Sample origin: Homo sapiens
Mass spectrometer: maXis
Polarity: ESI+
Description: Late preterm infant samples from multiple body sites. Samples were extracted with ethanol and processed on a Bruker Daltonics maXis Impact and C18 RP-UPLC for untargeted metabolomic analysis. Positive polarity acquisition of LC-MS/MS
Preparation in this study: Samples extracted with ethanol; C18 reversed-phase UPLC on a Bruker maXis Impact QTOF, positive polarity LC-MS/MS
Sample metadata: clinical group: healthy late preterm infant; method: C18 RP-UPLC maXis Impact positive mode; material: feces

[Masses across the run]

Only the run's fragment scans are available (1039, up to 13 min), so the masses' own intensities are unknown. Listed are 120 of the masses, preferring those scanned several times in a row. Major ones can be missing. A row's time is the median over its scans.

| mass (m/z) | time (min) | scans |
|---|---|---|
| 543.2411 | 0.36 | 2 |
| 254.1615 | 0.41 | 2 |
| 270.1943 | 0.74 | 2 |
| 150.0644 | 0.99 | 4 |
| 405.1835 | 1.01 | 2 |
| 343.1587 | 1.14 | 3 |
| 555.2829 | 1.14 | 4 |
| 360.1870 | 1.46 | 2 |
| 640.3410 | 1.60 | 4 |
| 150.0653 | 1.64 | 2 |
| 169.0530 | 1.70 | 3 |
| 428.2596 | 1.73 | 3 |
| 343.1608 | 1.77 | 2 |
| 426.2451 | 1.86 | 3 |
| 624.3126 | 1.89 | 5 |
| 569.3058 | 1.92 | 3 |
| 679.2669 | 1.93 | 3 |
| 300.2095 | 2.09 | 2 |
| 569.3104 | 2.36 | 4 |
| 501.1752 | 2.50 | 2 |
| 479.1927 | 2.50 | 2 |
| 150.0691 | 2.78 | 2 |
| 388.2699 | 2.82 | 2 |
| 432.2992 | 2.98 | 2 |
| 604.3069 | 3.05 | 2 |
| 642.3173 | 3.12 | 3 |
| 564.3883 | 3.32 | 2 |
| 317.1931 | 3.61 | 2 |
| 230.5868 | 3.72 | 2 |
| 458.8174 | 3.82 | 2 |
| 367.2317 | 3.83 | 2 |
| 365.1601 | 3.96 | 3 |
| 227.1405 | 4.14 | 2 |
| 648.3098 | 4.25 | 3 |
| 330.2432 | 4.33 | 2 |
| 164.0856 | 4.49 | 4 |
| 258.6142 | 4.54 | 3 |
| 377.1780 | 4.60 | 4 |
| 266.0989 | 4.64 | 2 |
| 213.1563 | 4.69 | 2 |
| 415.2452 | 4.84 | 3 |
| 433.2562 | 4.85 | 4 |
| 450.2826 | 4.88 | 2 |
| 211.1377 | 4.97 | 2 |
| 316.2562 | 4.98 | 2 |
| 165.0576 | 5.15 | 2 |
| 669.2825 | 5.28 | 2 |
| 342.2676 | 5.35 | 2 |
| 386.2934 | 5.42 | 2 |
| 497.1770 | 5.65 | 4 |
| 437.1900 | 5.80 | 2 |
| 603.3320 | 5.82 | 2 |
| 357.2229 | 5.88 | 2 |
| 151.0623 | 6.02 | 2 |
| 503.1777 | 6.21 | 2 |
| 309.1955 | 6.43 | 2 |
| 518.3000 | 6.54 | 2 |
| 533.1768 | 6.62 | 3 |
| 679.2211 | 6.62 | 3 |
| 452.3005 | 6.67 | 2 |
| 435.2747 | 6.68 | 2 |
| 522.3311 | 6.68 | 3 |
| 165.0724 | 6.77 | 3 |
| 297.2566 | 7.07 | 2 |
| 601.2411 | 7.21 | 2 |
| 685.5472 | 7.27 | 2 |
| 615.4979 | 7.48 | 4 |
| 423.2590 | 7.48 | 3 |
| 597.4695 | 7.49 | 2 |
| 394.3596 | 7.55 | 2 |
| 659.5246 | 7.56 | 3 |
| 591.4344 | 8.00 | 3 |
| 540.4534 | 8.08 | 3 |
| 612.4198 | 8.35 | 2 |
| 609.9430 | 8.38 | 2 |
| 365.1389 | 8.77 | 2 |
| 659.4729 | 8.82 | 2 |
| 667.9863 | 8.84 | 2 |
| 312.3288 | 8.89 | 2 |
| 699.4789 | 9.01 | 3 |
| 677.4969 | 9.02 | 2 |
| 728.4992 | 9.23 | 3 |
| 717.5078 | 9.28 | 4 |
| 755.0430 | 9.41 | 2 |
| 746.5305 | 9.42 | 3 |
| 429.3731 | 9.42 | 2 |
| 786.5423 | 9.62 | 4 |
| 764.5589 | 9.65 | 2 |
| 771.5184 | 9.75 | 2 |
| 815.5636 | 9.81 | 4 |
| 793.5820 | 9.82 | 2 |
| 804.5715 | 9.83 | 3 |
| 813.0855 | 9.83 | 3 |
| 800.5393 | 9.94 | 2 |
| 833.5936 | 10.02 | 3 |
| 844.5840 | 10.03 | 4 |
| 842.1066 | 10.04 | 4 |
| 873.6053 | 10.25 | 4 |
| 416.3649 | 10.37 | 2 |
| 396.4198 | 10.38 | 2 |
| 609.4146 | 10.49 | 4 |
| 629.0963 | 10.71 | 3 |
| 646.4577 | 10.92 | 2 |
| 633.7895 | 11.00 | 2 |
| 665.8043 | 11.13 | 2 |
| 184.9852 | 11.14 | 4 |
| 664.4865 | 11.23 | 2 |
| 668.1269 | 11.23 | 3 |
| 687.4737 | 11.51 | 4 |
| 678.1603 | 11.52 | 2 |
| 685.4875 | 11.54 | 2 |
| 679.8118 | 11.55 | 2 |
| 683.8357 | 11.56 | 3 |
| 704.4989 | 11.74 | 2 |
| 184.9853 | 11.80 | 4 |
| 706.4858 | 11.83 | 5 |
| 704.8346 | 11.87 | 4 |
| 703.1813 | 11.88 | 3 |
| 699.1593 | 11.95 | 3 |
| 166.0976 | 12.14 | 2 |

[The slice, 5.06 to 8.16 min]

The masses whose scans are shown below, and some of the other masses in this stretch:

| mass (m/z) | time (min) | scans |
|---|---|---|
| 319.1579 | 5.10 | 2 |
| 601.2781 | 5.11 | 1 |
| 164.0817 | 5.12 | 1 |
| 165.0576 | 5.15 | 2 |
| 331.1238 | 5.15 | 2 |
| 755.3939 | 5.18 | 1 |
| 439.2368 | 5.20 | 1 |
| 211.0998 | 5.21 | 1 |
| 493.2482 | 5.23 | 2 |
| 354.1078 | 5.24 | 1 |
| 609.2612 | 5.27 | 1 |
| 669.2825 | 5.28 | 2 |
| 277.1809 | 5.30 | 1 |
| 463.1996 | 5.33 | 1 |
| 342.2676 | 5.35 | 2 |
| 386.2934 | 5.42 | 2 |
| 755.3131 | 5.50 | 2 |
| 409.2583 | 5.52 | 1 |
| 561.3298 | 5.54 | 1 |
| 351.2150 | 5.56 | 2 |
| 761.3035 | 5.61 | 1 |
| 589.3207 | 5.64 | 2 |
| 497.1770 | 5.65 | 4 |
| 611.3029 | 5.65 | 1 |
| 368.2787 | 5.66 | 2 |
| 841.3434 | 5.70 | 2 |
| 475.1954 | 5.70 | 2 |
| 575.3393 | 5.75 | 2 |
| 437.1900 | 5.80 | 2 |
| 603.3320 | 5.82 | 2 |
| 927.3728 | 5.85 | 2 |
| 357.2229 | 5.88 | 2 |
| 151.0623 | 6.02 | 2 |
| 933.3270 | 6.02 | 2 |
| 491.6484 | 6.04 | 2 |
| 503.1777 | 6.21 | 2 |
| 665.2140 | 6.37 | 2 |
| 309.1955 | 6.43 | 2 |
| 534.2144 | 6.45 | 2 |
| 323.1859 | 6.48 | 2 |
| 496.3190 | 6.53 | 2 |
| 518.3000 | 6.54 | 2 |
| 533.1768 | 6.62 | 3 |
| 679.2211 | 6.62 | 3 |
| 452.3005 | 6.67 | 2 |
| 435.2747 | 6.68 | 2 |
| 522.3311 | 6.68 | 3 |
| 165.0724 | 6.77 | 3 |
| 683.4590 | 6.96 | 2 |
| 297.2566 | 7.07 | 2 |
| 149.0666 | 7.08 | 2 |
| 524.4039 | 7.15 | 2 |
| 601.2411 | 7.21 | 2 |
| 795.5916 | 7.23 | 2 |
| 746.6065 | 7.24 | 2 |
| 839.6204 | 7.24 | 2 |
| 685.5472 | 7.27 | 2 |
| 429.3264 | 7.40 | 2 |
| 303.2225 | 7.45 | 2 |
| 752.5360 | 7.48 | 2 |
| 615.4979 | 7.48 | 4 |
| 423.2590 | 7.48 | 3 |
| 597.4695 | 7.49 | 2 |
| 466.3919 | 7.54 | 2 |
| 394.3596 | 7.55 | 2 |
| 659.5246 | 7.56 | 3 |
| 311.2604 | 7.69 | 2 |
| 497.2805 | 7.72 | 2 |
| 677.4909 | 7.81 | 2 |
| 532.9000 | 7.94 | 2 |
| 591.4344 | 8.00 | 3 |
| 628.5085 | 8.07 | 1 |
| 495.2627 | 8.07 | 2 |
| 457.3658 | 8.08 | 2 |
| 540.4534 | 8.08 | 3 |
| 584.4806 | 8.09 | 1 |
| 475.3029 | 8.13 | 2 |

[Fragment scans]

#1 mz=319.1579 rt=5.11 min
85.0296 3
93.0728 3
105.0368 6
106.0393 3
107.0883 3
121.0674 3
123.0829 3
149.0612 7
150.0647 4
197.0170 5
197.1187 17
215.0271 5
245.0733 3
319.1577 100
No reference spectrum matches. Formula: undetermined. By mass alone: 85.0296 C4H5O2+.

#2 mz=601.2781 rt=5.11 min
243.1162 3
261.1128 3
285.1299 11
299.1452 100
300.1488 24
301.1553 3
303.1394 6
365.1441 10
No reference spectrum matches. Candidate ion formulas, none certain: C29H46O11P+, score 0.21.

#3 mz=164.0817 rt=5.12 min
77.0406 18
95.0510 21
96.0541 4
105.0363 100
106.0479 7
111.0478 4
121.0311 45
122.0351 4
Ion formula probably C8H10N3O+. Some main peaks are unassigned, so the spectrum may be mixed.

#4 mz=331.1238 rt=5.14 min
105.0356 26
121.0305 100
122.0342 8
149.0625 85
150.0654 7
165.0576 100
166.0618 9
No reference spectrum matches. Candidate ion formulas, none certain: C16H19N4O2S+, score 0.23.

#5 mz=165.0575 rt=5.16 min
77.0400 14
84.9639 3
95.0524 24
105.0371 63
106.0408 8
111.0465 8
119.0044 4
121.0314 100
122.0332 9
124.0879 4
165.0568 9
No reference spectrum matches. Candidate ion formulas, none certain: C6H13O3S+, score 0.18. Mass differences fit C2H4O2 to 105.0371.

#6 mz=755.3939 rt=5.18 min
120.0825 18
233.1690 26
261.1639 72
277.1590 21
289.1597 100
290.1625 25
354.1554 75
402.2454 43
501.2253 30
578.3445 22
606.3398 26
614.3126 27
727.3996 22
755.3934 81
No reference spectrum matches. Formula: undetermined. Mass differences fit CO to 727.3996.

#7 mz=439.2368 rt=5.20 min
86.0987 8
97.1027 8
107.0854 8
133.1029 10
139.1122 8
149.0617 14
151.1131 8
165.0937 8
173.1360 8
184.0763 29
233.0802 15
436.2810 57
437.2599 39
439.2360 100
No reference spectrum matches. Formula: undetermined. By mass alone: 97.1027 C7H13+.

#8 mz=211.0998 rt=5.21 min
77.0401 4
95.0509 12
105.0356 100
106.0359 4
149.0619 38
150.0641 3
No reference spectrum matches. Candidate ion formulas, none certain: C8H19O4S+, score 0.74. Top candidate: [M+H]+ of C8H18O4S. If C8H19O4S+: fragment formulas: 149.0619 C6H13O2S+, 95.0509 C6H7O+, 77.0401 C6H5+.

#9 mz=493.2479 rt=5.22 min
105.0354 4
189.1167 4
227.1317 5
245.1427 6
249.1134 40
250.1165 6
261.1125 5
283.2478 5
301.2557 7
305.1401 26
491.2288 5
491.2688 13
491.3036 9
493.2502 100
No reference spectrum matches. Formula: undetermined.

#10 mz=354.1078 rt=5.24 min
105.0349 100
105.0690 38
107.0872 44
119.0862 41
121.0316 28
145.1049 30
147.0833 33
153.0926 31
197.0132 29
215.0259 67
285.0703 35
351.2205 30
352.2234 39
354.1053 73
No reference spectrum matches. Candidate ion formulas, none certain: C16H18F2N3O2S+, score 0.88. Top candidate: [M+H]+ of C16H17F2N3O2S. If C16H18F2N3O2S+: fragments: 153.0926 C9H13O2+, 121.0316 C4H9O2S+, 105.0690 C8H9+.

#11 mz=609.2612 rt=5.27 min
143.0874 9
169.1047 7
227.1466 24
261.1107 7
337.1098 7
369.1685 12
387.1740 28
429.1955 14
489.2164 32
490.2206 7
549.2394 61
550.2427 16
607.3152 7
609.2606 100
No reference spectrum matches. Formula: undetermined. Mass differences fit C2H4O2 to 549.2394, C6H12O6 to 429.1955.

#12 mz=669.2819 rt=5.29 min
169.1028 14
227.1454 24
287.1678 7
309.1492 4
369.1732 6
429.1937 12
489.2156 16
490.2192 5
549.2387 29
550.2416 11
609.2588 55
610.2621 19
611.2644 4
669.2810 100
Ion formula probably C30H46NaO15+. A better scan would help confirm this. (p = 0.68).
Annotated peaks:
  m/z 669.2810 C30H46NaO15+ precursor
  m/z 549.2387 C28H37O11+
  m/z 369.1732 C15H29O10+
  m/z 287.1678 C18H23O3+
  m/z 227.1454 C16H19O+
  m/z 169.1028 C13H13+

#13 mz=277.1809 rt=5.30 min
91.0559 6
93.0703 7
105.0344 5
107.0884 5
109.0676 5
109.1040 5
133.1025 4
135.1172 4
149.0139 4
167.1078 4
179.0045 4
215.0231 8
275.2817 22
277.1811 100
Ion formula probably C17H25O3+. A better scan would help confirm this.

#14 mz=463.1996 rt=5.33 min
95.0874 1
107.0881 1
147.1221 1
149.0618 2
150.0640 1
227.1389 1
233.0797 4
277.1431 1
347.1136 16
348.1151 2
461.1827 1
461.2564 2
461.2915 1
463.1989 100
Ion formula probably C22H32NaO9+. A better scan would help confirm this. (p = 0.72).
Annotated peaks:
  m/z 463.1989 C22H32NaO9+ precursor
  m/z 347.1136 C16H20NaO7+
  m/z 227.1389 C14H20NaO+
  m/z 149.0618 C9H9O2+
  m/z 95.0874 C7H11+

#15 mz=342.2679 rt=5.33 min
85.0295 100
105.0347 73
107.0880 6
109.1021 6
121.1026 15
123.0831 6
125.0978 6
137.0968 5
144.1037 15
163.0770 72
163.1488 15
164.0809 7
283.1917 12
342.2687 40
A weak lead: CAR 12:1, C19H36NO4, [M]+. (p = 0.61).
Annotated peaks:
  m/z 283.1917 C16H27O4+ (C3H9N lost)
  m/z 163.1488 C12H19+
  m/z 163.0770 C10H11O2+
  m/z 144.1037 C7H14NO2+
  m/z 137.0968 C9H13O+
  m/z 125.0978 C8H13O+
  m/z 121.1026 C9H13+
  m/z 109.1021 C8H13+
  m/z 105.0347 C7H5O+
  m/z 85.0295 C4H5O2+

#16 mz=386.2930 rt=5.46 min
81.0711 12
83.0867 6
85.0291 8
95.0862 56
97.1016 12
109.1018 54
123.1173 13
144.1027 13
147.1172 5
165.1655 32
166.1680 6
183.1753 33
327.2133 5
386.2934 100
C21H40NO5+; most likely C21H39NO5 as [M+H]+. No structure assigned. (p = 0.84).
Annotated peaks:
  m/z 386.2934 C21H40NO5+ precursor
  m/z 327.2133 C18H31O5+ (C3H9N lost)
  m/z 183.1753 C12H23O+
  m/z 165.1655 C12H21+
  m/z 147.1172 C11H15+
  m/z 144.1027 C7H14NO2+
  m/z 123.1173 C9H15+
  m/z 109.1018 C8H13+
  m/z 97.1016 C7H13+
  m/z 95.0862 C7H11+
  m/z 85.0291 C4H5O2+
  m/z 83.0867 C6H11+
  m/z 81.0711 C6H9+

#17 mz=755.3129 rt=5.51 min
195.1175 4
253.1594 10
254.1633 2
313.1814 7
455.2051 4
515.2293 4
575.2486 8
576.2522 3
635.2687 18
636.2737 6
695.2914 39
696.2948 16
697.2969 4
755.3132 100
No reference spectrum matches. Formula: undetermined. Mass differences fit C2H4O2 to 695.2914, C6H12O6 to 575.2486.

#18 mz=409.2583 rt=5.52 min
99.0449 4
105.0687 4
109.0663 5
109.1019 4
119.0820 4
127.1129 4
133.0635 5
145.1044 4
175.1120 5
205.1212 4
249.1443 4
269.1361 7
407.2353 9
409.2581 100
Ion formula probably C23H37O6+. A better scan would help confirm this. (p = 0.72).
Annotated peaks:
  m/z 409.2581 C23H37O6+ precursor
  m/z 269.1361 C14H21O5+
  m/z 205.1212 C13H17O2+
  m/z 175.1120 C12H15O+
  m/z 133.0635 C9H9O+
  m/z 127.1129 C8H15O+
  m/z 109.1019 C8H13+
  m/z 109.0663 C7H9O+
  m/z 105.0687 C8H9+
  m/z 99.0449 C5H7O2+

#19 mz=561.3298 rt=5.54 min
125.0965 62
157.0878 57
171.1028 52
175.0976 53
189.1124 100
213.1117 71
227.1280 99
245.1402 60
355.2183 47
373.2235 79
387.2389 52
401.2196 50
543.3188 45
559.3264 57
Ion formula probably C28H49O11+.
Annotated peaks:
  m/z 543.3188 C28H47O10+ (H2O lost)
  m/z 401.2196 C20H33O8+
  m/z 387.2389 C20H35O7+
  m/z 373.2235 C19H33O7+
  m/z 245.1402 C12H21O5+
  m/z 227.1280 C12H19O4+
  m/z 213.1117 C11H17O4+
  m/z 189.1124 C9H17O4+
  m/z 175.0976 C8H15O4+
  m/z 171.1028 C9H15O3+
  m/z 157.0878 C8H13O3+
  m/z 125.0965 C8H13O+

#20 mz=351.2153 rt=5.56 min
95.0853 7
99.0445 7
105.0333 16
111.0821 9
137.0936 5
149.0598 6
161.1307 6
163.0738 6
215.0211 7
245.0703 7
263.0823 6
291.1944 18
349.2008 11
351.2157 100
Ion formula C20H31O5+; adduct and structure open. A better scan would help confirm this. (p = 0.95).
Annotated peaks:
  m/z 351.2157 C20H31O5+ precursor
  m/z 291.1944 C18H27O3+ (C2H4O2 lost)
  m/z 163.0738 C10H11O2+
  m/z 149.0598 C9H9O2+
  m/z 111.0821 C7H11O+
  m/z 105.0333 C7H5O+
  m/z 99.0445 C5H7O2+
  m/z 95.0853 C7H11+

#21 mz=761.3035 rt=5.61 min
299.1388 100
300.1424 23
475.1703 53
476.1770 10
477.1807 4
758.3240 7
Tentatively Bilirubin glucuronide, C=CC1=C(C)C(=Cc2[nH]c(Cc3[nH]c(C=C4NC(=O)C(C)=C4C=C)c(C)c3CCC(=O)O)c(CCC(=O)OC3OC(C(=O)O)C(O)C(O)C3O)c2C)NC1=O or a related isomer (C39H44N4O12, [M+H]+). (p = 0.52).
Structure candidates for C39H44N4O12 [M+H]+, most likely first:
  Bilirubin glucuronide, C=CC1=C(C)C(=Cc2[nH]c(Cc3[nH]c(C=C4NC(=O)C(C)=C4C=C)c(C)c3CCC(=O)O)c(CCC(=O)OC3OC(C(=O)O)C(O)C(O)C3O)c2C)NC1=O 23%
  mono(glucosyluronic acid)bilirubin, C=CC1=C(C)C(=Cc2[nH]c(Cc3[nH]c(C=C4NC(=O)C(C)=C4C=C)c(C)c3CCC(=O)OC3OC(C(=O)O)C(O)C(O)C3O)c(CCC(=O)O)c2C)NC1=O 21%
  C=CC1=C(C)C(=Cc2[nH]c(Cc3[nH]c(C=C4NC(=O)C(C)=C4C=C)c(C)c3CCC(=O)O)c(CCC(=O)OC3C(O)C(O)OC(C(=O)O)C3O)c2C)NC1=O 3%
  C=CC1=C(C)C(=Cc2[nH]c(Cc3[nH]c(C=C4NC(=O)C(C)=C4C=C)c(C)c3CCC(=O)O)c(CCC(=O)OC3C(O)OC(C(=O)O)C(O)C3O)c2C)NC1=O 3%
  something else 50%

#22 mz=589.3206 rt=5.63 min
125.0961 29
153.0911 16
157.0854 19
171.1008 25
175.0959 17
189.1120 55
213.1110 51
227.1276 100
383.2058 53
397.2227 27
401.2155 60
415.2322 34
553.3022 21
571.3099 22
Ion formula probably C29H49O12+.
Annotated peaks:
  m/z 571.3099 C29H47O11+ (H2O lost)
  m/z 553.3022 C29H45O10+ (2 H2O lost)
  m/z 415.2322 C21H35O8+
  m/z 401.2155 C20H33O8+
  m/z 397.2227 C21H33O7+
  m/z 383.2058 C20H31O7+
  m/z 227.1276 C12H19O4+
  m/z 213.1110 C11H17O4+
  m/z 189.1120 C9H17O4+
  m/z 175.0959 C8H15O4+
  m/z 171.1008 C9H15O3+
  m/z 157.0854 C8H13O3+
  m/z 153.0911 C9H13O2+
  m/z 125.0961 C8H13O+

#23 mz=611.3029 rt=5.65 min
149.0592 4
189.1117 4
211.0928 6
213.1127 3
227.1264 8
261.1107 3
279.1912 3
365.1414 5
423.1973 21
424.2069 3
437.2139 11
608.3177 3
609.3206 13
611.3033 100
Ion formula probably C29H48NaO12+.
Annotated peaks:
  m/z 611.3033 C29H48NaO12+ precursor
  m/z 279.1912 C15H28NaO3+
  m/z 213.1127 C11H17O4+
  m/z 211.0928 C9H16NaO4+
  m/z 189.1117 C9H17O4+

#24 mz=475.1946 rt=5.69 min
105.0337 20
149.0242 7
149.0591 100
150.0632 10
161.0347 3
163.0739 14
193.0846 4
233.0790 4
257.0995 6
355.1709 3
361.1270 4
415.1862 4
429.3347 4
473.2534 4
C25H31O9+; most likely C25H30O9 as [M+H]+. No structure assigned. (p = 0.86). Likely class: Benzene and substituted derivatives. Another ion of the same compound would help confirm this.
Annotated peaks:
  m/z 361.1270 C19H21O7+
  m/z 163.0739 C10H11O2+
  m/z 149.0591 C9H9O2+
  m/z 149.0242 C8H5O3+
  m/z 105.0337 C7H5O+

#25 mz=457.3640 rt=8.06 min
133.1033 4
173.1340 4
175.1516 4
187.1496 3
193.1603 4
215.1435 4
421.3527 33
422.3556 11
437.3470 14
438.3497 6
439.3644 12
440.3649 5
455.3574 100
Ion formula probably C30H47O3+. What was isolated is the M+2 isotope of that ion. (p = 0.75)

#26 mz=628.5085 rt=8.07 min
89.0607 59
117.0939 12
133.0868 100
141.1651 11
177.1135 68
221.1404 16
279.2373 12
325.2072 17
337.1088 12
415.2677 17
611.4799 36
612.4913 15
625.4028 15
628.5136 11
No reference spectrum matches. Formula: undetermined. Mass differences fit NH3 to 611.4799. By mass alone: 141.1651 C10H21+, 89.0607 C4H9O2+. Commonly read as 89.0607 (polyethylene glycol unit), though other structures fit.

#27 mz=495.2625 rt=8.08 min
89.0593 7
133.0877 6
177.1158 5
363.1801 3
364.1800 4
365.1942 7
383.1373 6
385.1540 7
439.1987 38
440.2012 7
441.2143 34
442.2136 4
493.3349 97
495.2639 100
Ion formula probably C30H40O4P+. A better scan would help confirm this. Some main peaks are unassigned, so the spectrum may be mixed.

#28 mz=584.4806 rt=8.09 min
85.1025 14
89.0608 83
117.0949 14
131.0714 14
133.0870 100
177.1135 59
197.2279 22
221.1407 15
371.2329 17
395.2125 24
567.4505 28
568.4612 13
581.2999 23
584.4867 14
Tentatively CCCCCCCCCCCCCCOCCOCCOCCOCCOCCOCCOCCOCCO or a related isomer (C30H62O9, [M+NH4]+). A better scan would help confirm this. (p = 0.57).
Annotated peaks:
  m/z 567.4505 C30H63O9+ (NH3 lost)
  m/z 221.1407 C10H21O5+
  m/z 197.2279 C14H29+
  m/z 177.1135 C8H17O4+
  m/z 133.0870 C6H13O3+
  m/z 131.0714 C6H11O3+
  m/z 89.0608 C4H9O2+
  m/z 85.1025 C6H13+

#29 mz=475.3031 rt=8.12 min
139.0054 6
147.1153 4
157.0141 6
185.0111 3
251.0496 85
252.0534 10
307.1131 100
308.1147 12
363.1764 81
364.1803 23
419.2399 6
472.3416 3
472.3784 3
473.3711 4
C28H44O4P+; most likely C28H43O4P as [M+H]+. No structure assigned. (p = 0.89). Likely class: Organic phosphoric acids and derivatives.
Annotated peaks:
  m/z 419.2399 C24H36O4P+ (C4H8 lost)
  m/z 363.1764 C20H28O4P+
  m/z 307.1131 C16H20O4P+

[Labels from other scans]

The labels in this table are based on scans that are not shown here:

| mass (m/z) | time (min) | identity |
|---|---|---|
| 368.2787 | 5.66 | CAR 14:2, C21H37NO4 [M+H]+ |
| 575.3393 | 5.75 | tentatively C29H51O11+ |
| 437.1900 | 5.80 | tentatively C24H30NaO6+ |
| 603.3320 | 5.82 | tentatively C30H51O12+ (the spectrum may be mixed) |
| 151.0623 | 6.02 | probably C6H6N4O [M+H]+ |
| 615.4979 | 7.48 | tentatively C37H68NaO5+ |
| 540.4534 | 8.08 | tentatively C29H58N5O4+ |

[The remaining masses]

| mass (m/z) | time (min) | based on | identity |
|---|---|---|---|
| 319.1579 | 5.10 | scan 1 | unknown |
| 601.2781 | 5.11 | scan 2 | unknown |
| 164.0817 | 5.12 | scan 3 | tentatively C8H10N3O+ (the spectrum may be mixed) |
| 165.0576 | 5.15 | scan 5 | unknown |
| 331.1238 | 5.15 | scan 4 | unknown |
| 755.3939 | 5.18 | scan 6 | unknown |
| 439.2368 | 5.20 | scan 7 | unknown |
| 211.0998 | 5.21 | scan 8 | unknown |
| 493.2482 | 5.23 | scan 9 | unknown |
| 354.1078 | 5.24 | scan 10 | unknown |
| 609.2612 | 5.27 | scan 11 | unknown |
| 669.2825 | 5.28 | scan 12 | tentatively C30H46NaO15+ |
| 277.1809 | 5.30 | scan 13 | tentatively C17H25O3+ |
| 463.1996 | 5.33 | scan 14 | tentatively C22H32NaO9+ |
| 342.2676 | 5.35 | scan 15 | tentatively CAR 12:1, C19H36NO4 [M]+ |
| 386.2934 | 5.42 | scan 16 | probably C21H39NO5 [M+H]+ |
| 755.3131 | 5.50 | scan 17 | unknown |
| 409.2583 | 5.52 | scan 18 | tentatively C23H37O6+ |
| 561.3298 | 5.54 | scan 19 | tentatively C28H49O11+ |
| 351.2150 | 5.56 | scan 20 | probably C20H31O5+ |
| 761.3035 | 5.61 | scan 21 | tentatively Bilirubin glucuronide or an isomer, C39H44N4O12 [M+H]+ |
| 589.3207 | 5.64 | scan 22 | tentatively C29H49O12+ |
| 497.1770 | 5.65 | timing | probably [M+Na]+ of the molecule that gives 475.1954 (C25H30O9) |
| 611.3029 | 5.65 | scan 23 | tentatively C29H48NaO12+ |
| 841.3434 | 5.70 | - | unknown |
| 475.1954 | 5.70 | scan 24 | probably C25H30O9 [M+H]+ |
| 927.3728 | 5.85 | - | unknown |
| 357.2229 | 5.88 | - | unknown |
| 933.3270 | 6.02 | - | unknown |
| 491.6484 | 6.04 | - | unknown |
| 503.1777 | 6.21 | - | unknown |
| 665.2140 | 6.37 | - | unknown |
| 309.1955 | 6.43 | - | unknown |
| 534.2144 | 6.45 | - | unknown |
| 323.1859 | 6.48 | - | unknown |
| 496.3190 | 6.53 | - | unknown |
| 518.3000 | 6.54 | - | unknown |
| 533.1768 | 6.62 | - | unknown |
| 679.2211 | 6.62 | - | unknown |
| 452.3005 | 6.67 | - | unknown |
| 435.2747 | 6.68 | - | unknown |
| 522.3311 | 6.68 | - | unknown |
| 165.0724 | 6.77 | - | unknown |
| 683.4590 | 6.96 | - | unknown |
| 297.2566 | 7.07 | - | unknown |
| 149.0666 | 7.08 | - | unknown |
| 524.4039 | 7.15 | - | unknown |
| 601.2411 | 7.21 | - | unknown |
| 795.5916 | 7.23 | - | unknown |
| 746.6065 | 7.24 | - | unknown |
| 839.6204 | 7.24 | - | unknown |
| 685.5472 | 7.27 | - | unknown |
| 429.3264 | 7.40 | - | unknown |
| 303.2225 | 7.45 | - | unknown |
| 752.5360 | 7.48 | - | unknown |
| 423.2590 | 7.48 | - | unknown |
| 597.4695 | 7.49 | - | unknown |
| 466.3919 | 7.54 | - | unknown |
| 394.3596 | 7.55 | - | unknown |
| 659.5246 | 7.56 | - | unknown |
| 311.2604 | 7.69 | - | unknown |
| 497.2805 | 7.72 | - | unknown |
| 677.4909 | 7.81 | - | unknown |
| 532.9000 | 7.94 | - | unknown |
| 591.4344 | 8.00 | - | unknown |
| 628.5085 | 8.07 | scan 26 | unknown |
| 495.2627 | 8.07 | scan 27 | tentatively C30H40O4P+ (the spectrum may be mixed) |
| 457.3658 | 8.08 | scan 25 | perhaps an isotope peak of C30H47O3+ |
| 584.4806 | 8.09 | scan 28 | tentatively CCCCCCCCCCCCCCOCCOCCOCCOCCOCCOCCOCCOCCO or an isomer, C30H62O9 [M+NH4]+, usually a lab contaminant |
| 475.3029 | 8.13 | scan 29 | probably C28H43O4P [M+H]+ |

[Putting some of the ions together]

- At 5.70 min, 2 masses probably come from one molecule, C25H30O9: 475.1954 [M+H]+ and 497.1770 [M+Na]+.